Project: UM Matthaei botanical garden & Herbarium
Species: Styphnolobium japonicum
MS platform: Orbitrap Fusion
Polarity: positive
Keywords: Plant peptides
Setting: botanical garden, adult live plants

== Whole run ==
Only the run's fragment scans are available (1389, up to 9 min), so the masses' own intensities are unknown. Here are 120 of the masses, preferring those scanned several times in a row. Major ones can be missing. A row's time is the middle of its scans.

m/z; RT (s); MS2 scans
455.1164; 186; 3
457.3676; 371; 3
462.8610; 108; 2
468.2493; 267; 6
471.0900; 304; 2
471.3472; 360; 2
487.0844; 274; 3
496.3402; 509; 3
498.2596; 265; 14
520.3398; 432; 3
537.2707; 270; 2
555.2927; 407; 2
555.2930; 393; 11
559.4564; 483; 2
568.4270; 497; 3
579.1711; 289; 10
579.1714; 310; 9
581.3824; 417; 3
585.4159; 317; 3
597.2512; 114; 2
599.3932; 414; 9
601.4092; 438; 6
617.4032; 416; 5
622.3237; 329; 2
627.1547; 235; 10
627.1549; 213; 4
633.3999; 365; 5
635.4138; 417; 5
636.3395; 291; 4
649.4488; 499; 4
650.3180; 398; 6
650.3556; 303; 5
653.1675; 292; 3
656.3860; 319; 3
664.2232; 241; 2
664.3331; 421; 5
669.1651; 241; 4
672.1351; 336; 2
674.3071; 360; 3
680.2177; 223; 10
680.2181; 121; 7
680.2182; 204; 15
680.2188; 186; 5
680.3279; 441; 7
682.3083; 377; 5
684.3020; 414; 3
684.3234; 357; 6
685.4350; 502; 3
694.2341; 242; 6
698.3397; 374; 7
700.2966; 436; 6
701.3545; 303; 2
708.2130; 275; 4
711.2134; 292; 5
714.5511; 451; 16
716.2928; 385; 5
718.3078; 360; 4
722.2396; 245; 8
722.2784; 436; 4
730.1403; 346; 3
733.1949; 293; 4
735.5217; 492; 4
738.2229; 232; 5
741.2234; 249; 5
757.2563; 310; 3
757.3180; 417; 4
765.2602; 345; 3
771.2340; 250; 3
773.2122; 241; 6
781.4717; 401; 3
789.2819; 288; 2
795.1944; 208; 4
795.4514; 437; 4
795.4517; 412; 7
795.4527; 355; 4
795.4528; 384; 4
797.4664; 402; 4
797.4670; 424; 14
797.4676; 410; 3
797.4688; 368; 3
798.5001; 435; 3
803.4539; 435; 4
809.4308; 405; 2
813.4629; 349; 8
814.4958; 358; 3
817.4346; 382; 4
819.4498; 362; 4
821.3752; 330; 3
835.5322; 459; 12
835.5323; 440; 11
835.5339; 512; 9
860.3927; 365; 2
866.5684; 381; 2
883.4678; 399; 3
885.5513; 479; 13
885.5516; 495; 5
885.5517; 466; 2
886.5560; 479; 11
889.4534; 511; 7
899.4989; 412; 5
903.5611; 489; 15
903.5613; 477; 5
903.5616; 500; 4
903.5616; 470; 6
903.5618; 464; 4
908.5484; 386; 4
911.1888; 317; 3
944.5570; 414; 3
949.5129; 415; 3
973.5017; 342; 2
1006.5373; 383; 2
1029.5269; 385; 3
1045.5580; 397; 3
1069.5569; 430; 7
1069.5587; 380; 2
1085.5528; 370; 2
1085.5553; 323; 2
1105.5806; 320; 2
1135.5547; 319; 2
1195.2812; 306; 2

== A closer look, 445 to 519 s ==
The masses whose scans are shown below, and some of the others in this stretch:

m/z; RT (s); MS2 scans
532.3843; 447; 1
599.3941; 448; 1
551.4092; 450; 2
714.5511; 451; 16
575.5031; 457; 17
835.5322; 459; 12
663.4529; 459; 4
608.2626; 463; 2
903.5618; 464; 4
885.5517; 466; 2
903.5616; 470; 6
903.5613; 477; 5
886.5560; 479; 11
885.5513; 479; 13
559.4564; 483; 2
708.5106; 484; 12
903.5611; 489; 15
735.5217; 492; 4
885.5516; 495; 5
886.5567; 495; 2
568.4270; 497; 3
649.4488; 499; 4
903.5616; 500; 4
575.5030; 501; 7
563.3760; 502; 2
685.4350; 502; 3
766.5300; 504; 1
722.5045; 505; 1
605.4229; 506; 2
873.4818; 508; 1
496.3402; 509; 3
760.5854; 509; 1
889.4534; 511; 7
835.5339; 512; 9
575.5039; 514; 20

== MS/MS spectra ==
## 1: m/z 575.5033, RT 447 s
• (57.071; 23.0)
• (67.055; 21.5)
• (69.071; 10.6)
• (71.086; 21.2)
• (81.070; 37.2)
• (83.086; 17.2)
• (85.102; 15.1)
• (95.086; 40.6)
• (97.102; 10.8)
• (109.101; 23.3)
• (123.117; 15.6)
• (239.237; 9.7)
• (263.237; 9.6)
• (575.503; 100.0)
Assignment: Ion formula C37H67O4+; adduct and structure open. Class: Glycerolipids.
Annotated peaks:
575.503 C37H67O4+ (precursor)
263.237 C18H31O+
239.237 C16H31O+
123.117 C9H15+
109.101 C8H13+
97.102 C7H13+
95.086 C7H11+
85.102 C6H13+
83.086 C6H11+
81.070 C6H9+
71.086 C5H11+
69.071 C5H9+
67.055 C5H7+
57.071 C4H9+

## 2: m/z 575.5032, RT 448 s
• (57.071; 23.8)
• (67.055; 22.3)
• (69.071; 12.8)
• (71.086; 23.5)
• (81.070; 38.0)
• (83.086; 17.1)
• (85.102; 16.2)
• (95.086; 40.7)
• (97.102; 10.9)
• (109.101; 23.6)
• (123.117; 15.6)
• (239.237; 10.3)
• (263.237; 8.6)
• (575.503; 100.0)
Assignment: Ion formula C37H67O4+; adduct and structure open. Class: Glycerolipids.
Annotated peaks:
575.503 C37H67O4+ (precursor)
263.237 C18H31O+
239.237 C16H31O+
123.117 C9H15+
109.101 C8H13+
97.102 C7H13+
95.086 C7H11+
85.102 C6H13+
83.086 C6H11+
81.070 C6H9+
71.086 C5H11+
69.071 C5H9+
67.055 C5H7+
57.071 C4H9+

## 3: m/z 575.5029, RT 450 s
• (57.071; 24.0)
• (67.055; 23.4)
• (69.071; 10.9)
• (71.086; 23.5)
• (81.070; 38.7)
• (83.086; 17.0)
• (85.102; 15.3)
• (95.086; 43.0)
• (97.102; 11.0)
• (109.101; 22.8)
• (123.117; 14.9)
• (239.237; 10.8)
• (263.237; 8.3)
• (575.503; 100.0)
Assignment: Ion formula C37H67O4+; adduct and structure open. Class: Glycerolipids.
Annotated peaks:
575.503 C37H67O4+ (precursor)
263.237 C18H31O+
239.237 C16H31O+
123.117 C9H15+
109.101 C8H13+
97.102 C7H13+
95.086 C7H11+
85.102 C6H13+
83.086 C6H11+
81.070 C6H9+
71.086 C5H11+
69.071 C5H9+
67.055 C5H7+
57.071 C4H9+

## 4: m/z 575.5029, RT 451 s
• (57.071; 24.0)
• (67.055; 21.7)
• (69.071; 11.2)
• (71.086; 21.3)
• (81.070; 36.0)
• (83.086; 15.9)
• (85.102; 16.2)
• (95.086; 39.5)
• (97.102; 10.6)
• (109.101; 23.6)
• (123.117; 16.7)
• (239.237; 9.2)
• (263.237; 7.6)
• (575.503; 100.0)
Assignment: Ion formula C37H67O4+; adduct and structure open. Class: Glycerolipids.
Annotated peaks:
575.503 C37H67O4+ (precursor)
263.237 C18H31O+
239.237 C16H31O+
123.117 C9H15+
109.101 C8H13+
97.102 C7H13+
95.086 C7H11+
85.102 C6H13+
83.086 C6H11+
81.070 C6H9+
71.086 C5H11+
69.071 C5H9+
67.055 C5H7+
57.071 C4H9+

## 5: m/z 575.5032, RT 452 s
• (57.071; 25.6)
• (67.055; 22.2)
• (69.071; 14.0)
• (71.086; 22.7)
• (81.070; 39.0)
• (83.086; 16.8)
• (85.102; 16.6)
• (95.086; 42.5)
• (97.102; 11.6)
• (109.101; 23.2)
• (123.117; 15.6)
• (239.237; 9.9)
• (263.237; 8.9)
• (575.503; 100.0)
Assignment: Ion formula C37H67O4+; adduct and structure open. Class: Glycerolipids.
Annotated peaks:
575.503 C37H67O4+ (precursor)
263.237 C18H31O+
239.237 C16H31O+
123.117 C9H15+
109.101 C8H13+
97.102 C7H13+
95.086 C7H11+
85.102 C6H13+
83.086 C6H11+
81.070 C6H9+
71.086 C5H11+
69.071 C5H9+
67.055 C5H7+
57.071 C4H9+

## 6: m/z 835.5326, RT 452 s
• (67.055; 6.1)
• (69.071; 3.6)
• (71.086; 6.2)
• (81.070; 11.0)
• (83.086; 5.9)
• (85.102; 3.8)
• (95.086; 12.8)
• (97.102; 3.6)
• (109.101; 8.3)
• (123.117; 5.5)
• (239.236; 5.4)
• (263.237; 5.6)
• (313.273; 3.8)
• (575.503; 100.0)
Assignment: Likely formula C43H79O13P ([M+H]+, ion C43H80O13P+).
Annotated peaks:
575.503 C37H67O4+
263.237 C18H31O+
123.117 C9H15+
109.101 C8H13+
95.086 C7H11+
83.086 C6H11+
81.070 C6H9+
71.086 C5H11+
67.055 C5H7+

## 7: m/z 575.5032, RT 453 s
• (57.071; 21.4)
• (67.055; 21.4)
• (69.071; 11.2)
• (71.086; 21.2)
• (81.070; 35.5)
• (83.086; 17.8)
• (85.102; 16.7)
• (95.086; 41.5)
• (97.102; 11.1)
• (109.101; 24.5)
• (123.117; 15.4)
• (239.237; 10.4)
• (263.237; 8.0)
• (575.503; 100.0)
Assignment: Ion formula C37H67O4+; adduct and structure open. Class: Glycerolipids.
Annotated peaks:
575.503 C37H67O4+ (precursor)
263.237 C18H31O+
239.237 C16H31O+
123.117 C9H15+
109.101 C8H13+
97.102 C7H13+
95.086 C7H11+
85.102 C6H13+
83.086 C6H11+
81.070 C6H9+
71.086 C5H11+
69.071 C5H9+
67.055 C5H7+
57.071 C4H9+

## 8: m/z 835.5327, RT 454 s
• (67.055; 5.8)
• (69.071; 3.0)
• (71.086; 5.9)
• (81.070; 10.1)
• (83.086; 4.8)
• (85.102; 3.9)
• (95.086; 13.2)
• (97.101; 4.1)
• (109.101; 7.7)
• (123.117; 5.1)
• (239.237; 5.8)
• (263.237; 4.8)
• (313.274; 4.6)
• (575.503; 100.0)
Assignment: Likely formula C43H79O13P ([M+H]+, ion C43H80O13P+). Class: Glycerophospholipids.
Annotated peaks:
575.503 C37H67O4+
313.274 C19H37O3+
263.237 C18H31O+
239.237 C16H31O+
123.117 C9H15+
109.101 C8H13+
97.101 C7H13+
95.086 C7H11+
83.086 C6H11+
81.070 C6H9+
71.086 C5H11+
67.055 C5H7+

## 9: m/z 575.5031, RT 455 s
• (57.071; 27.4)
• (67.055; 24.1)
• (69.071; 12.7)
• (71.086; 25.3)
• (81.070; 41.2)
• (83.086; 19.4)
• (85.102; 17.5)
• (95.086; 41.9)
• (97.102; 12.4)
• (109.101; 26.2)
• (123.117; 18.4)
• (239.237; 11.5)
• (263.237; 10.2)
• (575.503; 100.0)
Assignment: Ion formula C37H67O4+; adduct and structure open. Class: Glycerolipids.
Annotated peaks:
575.503 C37H67O4+ (precursor)
263.237 C18H31O+
239.237 C16H31O+
123.117 C9H15+
109.101 C8H13+
97.102 C7H13+
95.086 C7H11+
85.102 C6H13+
83.086 C6H11+
81.070 C6H9+
71.086 C5H11+
69.071 C5H9+
67.055 C5H7+
57.071 C4H9+

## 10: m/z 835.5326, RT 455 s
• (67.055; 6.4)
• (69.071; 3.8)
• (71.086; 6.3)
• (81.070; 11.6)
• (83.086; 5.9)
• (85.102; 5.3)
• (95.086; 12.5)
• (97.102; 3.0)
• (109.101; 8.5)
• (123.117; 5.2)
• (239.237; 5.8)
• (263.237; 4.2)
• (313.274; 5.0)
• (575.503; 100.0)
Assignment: Likely formula C43H79O13P ([M+H]+, ion C43H80O13P+). Class: Glycerophospholipids.
Annotated peaks:
575.503 C37H67O4+
313.274 C19H37O3+
263.237 C18H31O+
239.237 C16H31O+
123.117 C9H15+
109.101 C8H13+
95.086 C7H11+
85.102 C6H13+
83.086 C6H11+
81.070 C6H9+
71.086 C5H11+
67.055 C5H7+

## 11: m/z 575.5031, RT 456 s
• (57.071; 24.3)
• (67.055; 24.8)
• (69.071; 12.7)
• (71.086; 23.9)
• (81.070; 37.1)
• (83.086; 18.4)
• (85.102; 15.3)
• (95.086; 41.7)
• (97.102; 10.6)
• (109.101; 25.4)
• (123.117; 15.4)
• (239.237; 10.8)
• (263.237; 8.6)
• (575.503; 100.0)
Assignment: Ion formula C37H67O4+; adduct and structure open. Class: Glycerolipids.
Annotated peaks:
575.503 C37H67O4+ (precursor)
263.237 C18H31O+
239.237 C16H31O+
123.117 C9H15+
109.101 C8H13+
97.102 C7H13+
95.086 C7H11+
85.102 C6H13+
83.086 C6H11+
81.070 C6H9+
71.086 C5H11+
69.071 C5H9+
67.055 C5H7+
57.071 C4H9+

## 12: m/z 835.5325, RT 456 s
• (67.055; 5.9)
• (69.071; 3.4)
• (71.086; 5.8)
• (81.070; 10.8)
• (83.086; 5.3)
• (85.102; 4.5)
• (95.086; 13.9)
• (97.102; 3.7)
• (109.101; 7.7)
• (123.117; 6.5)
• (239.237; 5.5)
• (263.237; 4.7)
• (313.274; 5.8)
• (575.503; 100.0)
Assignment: Likely formula C43H79O13P ([M+H]+, ion C43H80O13P+). Class: Glycerophospholipids.
Annotated peaks:
575.503 C37H67O4+
313.274 C19H37O3+
263.237 C18H31O+
239.237 C16H31O+
123.117 C9H15+
109.101 C8H13+
95.086 C7H11+
85.102 C6H13+
83.086 C6H11+
81.070 C6H9+
71.086 C5H11+
67.055 C5H7+

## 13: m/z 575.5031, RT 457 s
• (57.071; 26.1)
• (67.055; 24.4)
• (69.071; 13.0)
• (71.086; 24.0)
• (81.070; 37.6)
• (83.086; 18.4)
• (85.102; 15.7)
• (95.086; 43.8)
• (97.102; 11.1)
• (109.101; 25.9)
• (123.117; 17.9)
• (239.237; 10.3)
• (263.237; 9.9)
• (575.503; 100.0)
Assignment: Ion formula C37H67O4+; adduct and structure open.
Annotated peaks:
575.503 C37H67O4+ (precursor)
263.237 C18H31O+
239.237 C16H31O+
123.117 C9H15+
109.101 C8H13+
97.102 C7H13+
95.086 C7H11+
85.102 C6H13+
83.086 C6H11+
81.070 C6H9+
71.086 C5H11+
69.071 C5H9+
67.055 C5H7+
57.071 C4H9+

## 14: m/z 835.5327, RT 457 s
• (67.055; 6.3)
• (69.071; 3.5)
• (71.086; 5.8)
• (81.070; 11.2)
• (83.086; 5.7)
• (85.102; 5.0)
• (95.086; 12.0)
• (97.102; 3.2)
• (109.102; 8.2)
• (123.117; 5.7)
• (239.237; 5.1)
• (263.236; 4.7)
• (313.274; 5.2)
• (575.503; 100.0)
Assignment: Likely formula C43H79O13P ([M+H]+, ion C43H80O13P+). Class: Glycerophospholipids.
Annotated peaks:
575.503 C37H67O4+
313.274 C19H37O3+
263.236 C18H31O+
239.237 C16H31O+
123.117 C9H15+
109.102 C8H13+
95.086 C7H11+
85.102 C6H13+
83.086 C6H11+
81.070 C6H9+
71.086 C5H11+
67.055 C5H7+

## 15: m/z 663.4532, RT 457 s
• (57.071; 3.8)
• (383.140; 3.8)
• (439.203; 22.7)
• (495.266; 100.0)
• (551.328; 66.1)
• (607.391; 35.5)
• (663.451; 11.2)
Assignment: C42H63O4P, seen as [M+H]+. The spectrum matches Tris(2,4-di-tert-butylphenyl)phosphate, CC(C)(C)c1ccc(OP(=O)(Oc2ccc(C(C)(C)C)cc2C(C)(C)C)Oc2ccc(C(C)(C)C)cc2C(C)(C)C)c(C(C)(C)C)c1 (MSI level 2).
Annotated peaks:
663.451 C42H64O4P+ (precursor)
607.391 C38H56O4P+
551.328 C34H48O4P+
495.266 C30H40O4P+
439.203 C26H32O4P+

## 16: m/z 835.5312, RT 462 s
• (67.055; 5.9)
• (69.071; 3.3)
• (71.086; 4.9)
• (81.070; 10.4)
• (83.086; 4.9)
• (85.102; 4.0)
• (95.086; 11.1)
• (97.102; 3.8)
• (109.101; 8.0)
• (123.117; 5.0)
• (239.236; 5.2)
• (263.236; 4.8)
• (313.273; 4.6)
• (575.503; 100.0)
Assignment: Likely formula C43H79O13P ([M+H]+, ion C43H80O13P+). Class: Glycerophospholipids.
Annotated peaks:
575.503 C37H67O4+
313.273 C19H37O3+
123.117 C9H15+
109.101 C8H13+
95.086 C7H11+
83.086 C6H11+
81.070 C6H9+
71.086 C5H11+
67.055 C5H7+

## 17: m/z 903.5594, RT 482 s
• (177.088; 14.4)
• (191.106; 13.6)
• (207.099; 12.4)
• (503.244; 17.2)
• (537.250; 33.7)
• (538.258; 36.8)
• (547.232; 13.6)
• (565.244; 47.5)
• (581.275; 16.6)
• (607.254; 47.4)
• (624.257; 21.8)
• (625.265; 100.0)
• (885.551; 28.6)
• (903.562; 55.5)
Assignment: [M+H]+ of C55H74N4O7; a weak lead is C=Cc1c(C)c2cc3nc(c4c5nc(cc6[nH]c(cc1[nH]2)c(C)c6CC)C(C)=C5C(=O)OC4(O)C(=O)OC)C(CCC(=O)OCC=C(C)CCCC(C)CCCC(C)CCCC(C)C)C3C or something close to it. Class: Tetrapyrroles and derivatives.
Annotated peaks:
903.562 C55H75N4O7+ (precursor)
625.265 C35H37N4O7+
607.254 C35H35N4O6+
581.275 C34H37N4O5+
565.244 C33H33N4O5+
547.232 C30H33N3O7+•
537.250 C32H33N4O4+
207.099 C7H15N2O5+
191.106 C12H15O2+
177.088 C6H13N2O4+

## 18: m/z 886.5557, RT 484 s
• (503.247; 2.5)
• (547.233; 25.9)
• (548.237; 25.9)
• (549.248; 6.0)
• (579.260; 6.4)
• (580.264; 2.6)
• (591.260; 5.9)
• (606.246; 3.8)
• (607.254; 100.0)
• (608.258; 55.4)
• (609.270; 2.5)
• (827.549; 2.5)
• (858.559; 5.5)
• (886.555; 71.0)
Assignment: [M+H]+ of C55H72N4O6; a weak lead is Pheophytin-b, C=Cc1c(C)c2cc3nc(c4c5[nH]c(cc6nc(cc1[nH]2)C(C=O)=C6CC)c(C)c5C(=O)C4C(=O)OC)C(CCC(=O)OCC=C(C)CCCC(C)CCCC(C)CCCC(C)C)C3C or something close to it. What was isolated is the M+1 isotope of that ion.

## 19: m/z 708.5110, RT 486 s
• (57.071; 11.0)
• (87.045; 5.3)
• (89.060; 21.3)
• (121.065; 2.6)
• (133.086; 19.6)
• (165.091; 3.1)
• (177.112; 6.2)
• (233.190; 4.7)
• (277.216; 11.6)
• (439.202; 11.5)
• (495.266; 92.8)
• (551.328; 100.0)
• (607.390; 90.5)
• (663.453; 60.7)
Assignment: Small ions: 133.086 C6H13O3+, 89.060 C4H9O2+, 87.045 C4H7O2+, 57.071 C4H9+.

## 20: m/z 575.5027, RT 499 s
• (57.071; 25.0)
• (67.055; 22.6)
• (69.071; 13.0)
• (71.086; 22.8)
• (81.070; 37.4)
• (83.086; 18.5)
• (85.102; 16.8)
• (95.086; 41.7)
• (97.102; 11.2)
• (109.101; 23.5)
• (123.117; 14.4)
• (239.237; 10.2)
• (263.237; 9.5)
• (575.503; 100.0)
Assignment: Likely formula C37H68O5 ([M+H-H2O]+, ion C37H67O4+). Class: Glycerolipids.
Annotated peaks:
575.503 C37H67O4+ (precursor)
263.237 C18H31O+
239.237 C16H31O+
123.117 C9H15+
109.101 C8H13+
97.102 C7H13+
95.086 C7H11+
85.102 C6H13+
83.086 C6H11+
81.070 C6H9+
71.086 C5H11+
69.071 C5H9+
67.055 C5H7+
57.071 C4H9+

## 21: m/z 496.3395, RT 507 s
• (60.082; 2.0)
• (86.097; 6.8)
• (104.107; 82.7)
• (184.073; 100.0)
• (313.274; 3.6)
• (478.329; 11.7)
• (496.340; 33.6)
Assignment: LPC 16:0, C24H50NO7P, [M+H]+; lysophosphatidylcholine by its class-specific fragments.
Annotated peaks:
496.340 C24H51NO7P+ (precursor)
478.329 C24H49NO6P+
184.073 C5H15NO4P+
104.107 C5H14NO+
86.097 C5H12N+

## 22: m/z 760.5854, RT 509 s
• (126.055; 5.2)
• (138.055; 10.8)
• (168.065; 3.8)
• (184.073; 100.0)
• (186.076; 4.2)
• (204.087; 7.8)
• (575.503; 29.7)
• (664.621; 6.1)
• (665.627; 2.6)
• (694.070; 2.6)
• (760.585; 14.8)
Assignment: PC 34:1, C42H82NO8P, [M+H]+; phosphatidylcholine by its class-specific fragments.
Annotated peaks:
760.585 C42H83NO8P+ (precursor)
575.503 C37H67O4+
204.087 C8H14NO5+
184.073 C5H15NO4P+
138.055 C7H8NO2+
126.055 C6H8NO2+

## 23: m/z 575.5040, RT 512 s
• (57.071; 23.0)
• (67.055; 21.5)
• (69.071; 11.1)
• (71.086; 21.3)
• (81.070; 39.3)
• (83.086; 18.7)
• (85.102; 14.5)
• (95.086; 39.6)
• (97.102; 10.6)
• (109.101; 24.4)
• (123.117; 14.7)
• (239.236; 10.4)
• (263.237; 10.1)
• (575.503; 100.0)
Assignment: Ion formula C37H67O4+; adduct and structure open. Class: Glycerolipids.
Annotated peaks:
575.503 C37H67O4+ (precursor)
263.237 C18H31O+
123.117 C9H15+
109.101 C8H13+
97.102 C7H13+
95.086 C7H11+
85.102 C6H13+
83.086 C6H11+
81.070 C6H9+
71.086 C5H11+
69.071 C5H9+
67.055 C5H7+
57.071 C4H9+

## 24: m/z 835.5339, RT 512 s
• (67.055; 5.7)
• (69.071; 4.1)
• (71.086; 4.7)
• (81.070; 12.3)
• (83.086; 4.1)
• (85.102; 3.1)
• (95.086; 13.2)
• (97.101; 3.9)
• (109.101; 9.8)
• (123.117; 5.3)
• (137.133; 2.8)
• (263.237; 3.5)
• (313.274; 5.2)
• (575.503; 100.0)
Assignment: Likely formula C43H79O13P ([M+H]+, ion C43H80O13P+). Class: Glycerophospholipids.
Annotated peaks:
575.503 C37H67O4+
313.274 C19H37O3+
123.117 C9H15+
109.101 C8H13+
95.086 C7H11+
83.086 C6H11+
81.070 C6H9+
71.086 C5H11+
69.071 C5H9+
67.055 C5H7+

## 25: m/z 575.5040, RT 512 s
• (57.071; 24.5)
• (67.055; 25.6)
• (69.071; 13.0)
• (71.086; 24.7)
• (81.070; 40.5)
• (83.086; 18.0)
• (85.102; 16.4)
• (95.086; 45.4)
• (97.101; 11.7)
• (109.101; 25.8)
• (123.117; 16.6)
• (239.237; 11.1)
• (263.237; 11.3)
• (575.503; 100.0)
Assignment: Ion formula C37H67O4+; adduct and structure open. Class: Glycerolipids.
Annotated peaks:
575.503 C37H67O4+ (precursor)
263.237 C18H31O+
239.237 C16H31O+
123.117 C9H15+
109.101 C8H13+
97.101 C7H13+
95.086 C7H11+
85.102 C6H13+
83.086 C6H11+
81.070 C6H9+
71.086 C5H11+
69.071 C5H9+
67.055 C5H7+
57.071 C4H9+

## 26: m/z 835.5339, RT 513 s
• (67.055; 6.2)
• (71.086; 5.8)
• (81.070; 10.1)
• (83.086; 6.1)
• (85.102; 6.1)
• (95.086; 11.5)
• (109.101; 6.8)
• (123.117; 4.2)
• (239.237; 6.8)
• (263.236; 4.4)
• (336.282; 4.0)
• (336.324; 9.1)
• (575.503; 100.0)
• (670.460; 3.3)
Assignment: Likely formula C43H79O13P ([M+H]+, ion C43H80O13P+). Class: Glycerophospholipids.
Annotated peaks:
575.503 C37H67O4+
239.237 C16H31O+
123.117 C9H15+
109.101 C8H13+
95.086 C7H11+
85.102 C6H13+
83.086 C6H11+
81.070 C6H9+
71.086 C5H11+
67.055 C5H7+

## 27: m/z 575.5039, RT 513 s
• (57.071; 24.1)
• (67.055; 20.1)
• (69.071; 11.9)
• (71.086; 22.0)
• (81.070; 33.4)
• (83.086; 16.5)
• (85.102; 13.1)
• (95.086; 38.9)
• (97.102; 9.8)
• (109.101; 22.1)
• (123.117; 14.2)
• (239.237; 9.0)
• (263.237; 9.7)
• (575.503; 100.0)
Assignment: Ion formula C37H67O4+; adduct and structure open. Class: Glycerolipids.
Annotated peaks:
575.503 C37H67O4+ (precursor)
263.237 C18H31O+
239.237 C16H31O+
123.117 C9H15+
109.101 C8H13+
97.102 C7H13+
95.086 C7H11+
85.102 C6H13+
83.086 C6H11+
81.070 C6H9+
71.086 C5H11+
69.071 C5H9+
67.055 C5H7+
57.071 C4H9+

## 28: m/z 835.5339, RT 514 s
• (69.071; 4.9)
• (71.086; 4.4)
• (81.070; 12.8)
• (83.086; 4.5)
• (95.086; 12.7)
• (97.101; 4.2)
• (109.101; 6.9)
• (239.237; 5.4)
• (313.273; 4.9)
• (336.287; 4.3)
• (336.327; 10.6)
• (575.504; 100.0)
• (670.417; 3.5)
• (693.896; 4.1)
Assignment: Likely formula C43H79O13P ([M+H]+, ion C43H80O13P+). Class: Glycerophospholipids.
Annotated peaks:
575.504 C37H67O4+
313.273 C19H37O3+
239.237 C16H31O+
109.101 C8H13+
97.101 C7H13+
95.086 C7H11+
83.086 C6H11+
81.070 C6H9+
71.086 C5H11+
69.071 C5H9+

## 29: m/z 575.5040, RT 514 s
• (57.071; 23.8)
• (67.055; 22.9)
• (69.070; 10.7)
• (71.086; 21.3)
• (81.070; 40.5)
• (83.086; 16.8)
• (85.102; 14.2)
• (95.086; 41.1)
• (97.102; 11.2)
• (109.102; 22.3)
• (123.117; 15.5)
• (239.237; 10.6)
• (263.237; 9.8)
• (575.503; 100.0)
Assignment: Ion formula C37H67O4+; adduct and structure open. Class: Glycerolipids.
Annotated peaks:
575.503 C37H67O4+ (precursor)
263.237 C18H31O+
239.237 C16H31O+
123.117 C9H15+
109.102 C8H13+
97.102 C7H13+
95.086 C7H11+
85.102 C6H13+
83.086 C6H11+
81.070 C6H9+
71.086 C5H11+
69.070 C5H9+
67.055 C5H7+
57.071 C4H9+

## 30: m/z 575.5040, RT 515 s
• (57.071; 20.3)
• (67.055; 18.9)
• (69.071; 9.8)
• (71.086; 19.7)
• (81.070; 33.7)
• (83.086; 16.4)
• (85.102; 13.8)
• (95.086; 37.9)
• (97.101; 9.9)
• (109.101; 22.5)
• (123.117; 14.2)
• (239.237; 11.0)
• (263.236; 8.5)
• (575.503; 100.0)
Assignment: Ion formula C37H67O4+; adduct and structure open. Class: Glycerolipids.
Annotated peaks:
575.503 C37H67O4+ (precursor)
263.236 C18H31O+
239.237 C16H31O+
123.117 C9H15+
109.101 C8H13+
97.101 C7H13+
95.086 C7H11+
85.102 C6H13+
83.086 C6H11+
81.070 C6H9+
71.086 C5H11+
69.071 C5H9+
67.055 C5H7+
57.071 C4H9+

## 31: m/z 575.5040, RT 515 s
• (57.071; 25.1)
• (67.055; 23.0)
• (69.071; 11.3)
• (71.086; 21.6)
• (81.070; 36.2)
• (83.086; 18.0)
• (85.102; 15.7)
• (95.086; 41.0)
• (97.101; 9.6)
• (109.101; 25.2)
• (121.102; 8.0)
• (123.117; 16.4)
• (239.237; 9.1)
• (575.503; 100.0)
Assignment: Ion formula C37H67O4+; adduct and structure open. Class: Glycerolipids.
Annotated peaks:
575.503 C37H67O4+ (precursor)
239.237 C16H31O+
123.117 C9H15+
121.102 C9H13+
109.101 C8H13+
97.101 C7H13+
95.086 C7H11+
85.102 C6H13+
83.086 C6H11+
81.070 C6H9+
71.086 C5H11+
69.071 C5H9+
67.055 C5H7+
57.071 C4H9+

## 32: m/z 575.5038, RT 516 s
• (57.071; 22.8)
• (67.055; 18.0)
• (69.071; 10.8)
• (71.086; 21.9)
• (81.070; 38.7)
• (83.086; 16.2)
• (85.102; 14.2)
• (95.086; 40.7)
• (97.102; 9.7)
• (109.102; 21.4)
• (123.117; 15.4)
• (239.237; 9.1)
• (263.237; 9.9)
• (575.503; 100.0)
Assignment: Ion formula C37H67O4+; adduct and structure open. Class: Glycerolipids.
Annotated peaks:
575.503 C37H67O4+ (precursor)
263.237 C18H31O+
239.237 C16H31O+
123.117 C9H15+
109.102 C8H13+
97.102 C7H13+
95.086 C7H11+
85.102 C6H13+
83.086 C6H11+
81.070 C6H9+
71.086 C5H11+
69.071 C5H9+
67.055 C5H7+
57.071 C4H9+

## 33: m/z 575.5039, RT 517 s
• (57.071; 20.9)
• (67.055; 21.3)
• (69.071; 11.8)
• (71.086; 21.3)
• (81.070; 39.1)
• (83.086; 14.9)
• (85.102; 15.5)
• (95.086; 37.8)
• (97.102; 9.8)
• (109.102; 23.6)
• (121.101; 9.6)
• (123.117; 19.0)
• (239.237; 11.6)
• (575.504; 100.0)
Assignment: Ion formula C37H67O4+; adduct and structure open.
Annotated peaks:
575.504 C37H67O4+ (precursor)
239.237 C16H31O+
123.117 C9H15+
121.101 C9H13+
109.102 C8H13+
97.102 C7H13+
95.086 C7H11+
85.102 C6H13+
83.086 C6H11+
81.070 C6H9+
71.086 C5H11+
69.071 C5H9+
67.055 C5H7+
57.071 C4H9+

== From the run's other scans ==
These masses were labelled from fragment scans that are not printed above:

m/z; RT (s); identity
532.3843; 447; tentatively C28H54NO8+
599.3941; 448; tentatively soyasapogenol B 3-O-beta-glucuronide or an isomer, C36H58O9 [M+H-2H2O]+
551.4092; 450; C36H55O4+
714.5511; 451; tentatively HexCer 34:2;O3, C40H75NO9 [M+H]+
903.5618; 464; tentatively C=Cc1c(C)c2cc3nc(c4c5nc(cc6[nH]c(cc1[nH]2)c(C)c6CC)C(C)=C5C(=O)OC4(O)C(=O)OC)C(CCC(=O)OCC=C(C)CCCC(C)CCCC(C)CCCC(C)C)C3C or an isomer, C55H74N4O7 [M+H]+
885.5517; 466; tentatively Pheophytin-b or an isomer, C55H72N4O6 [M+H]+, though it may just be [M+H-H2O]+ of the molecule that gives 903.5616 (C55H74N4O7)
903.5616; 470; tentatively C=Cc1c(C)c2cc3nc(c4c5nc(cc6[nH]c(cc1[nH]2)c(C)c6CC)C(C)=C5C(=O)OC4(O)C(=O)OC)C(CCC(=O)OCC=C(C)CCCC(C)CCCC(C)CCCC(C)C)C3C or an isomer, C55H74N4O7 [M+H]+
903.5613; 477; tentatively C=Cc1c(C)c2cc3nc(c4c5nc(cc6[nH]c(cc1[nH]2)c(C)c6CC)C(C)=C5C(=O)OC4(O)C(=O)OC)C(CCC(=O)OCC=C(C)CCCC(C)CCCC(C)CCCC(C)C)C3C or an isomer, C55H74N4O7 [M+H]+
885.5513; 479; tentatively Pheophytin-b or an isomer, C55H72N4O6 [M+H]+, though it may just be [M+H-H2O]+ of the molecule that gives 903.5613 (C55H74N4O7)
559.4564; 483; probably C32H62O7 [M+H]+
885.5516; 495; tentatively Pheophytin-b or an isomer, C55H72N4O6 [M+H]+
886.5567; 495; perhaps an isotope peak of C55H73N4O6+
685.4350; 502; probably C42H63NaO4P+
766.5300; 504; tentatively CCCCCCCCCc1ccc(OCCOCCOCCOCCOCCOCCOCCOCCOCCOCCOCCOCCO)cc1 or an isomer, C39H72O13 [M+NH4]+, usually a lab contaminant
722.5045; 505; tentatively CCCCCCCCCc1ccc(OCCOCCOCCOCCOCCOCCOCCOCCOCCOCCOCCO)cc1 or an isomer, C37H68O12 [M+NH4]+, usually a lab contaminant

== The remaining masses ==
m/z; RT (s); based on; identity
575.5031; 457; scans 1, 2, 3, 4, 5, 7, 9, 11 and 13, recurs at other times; C37H67O4+ (perhaps background, or a peak's tail)
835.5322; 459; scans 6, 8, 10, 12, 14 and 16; probably C43H79O13P [M+H]+
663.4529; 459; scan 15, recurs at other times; putatively Tris(2,4-di-tert-butylphenyl)phosphate, C42H63O4P [M+H]+, usually a lab contaminant (perhaps background, or a peak's tail)
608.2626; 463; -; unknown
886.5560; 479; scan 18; perhaps an isotope peak of C55H73N4O6+
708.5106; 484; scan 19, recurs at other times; unknown (perhaps background, or a peak's tail)
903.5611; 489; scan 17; tentatively C=Cc1c(C)c2cc3nc(c4c5nc(cc6[nH]c(cc1[nH]2)c(C)c6CC)C(C)=C5C(=O)OC4(O)C(=O)OC)C(CCC(=O)OCC=C(C)CCCC(C)CCCC(C)CCCC(C)C)C3C or an isomer, C55H74N4O7 [M+H]+
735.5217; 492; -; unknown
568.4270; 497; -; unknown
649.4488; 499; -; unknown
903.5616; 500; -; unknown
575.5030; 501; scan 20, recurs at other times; probably C37H68O5 [M+H-H2O]+ (perhaps background, or a peak's tail)
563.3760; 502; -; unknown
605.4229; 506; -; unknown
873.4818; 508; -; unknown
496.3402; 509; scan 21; LPC 16:0, C24H50NO7P [M+H]+
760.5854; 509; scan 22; PC 34:1, C42H82NO8P [M+H]+
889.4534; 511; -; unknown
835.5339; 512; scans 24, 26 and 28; probably C43H79O13P [M+H]+
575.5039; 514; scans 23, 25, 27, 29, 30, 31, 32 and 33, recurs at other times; C37H67O4+ (perhaps background, or a peak's tail)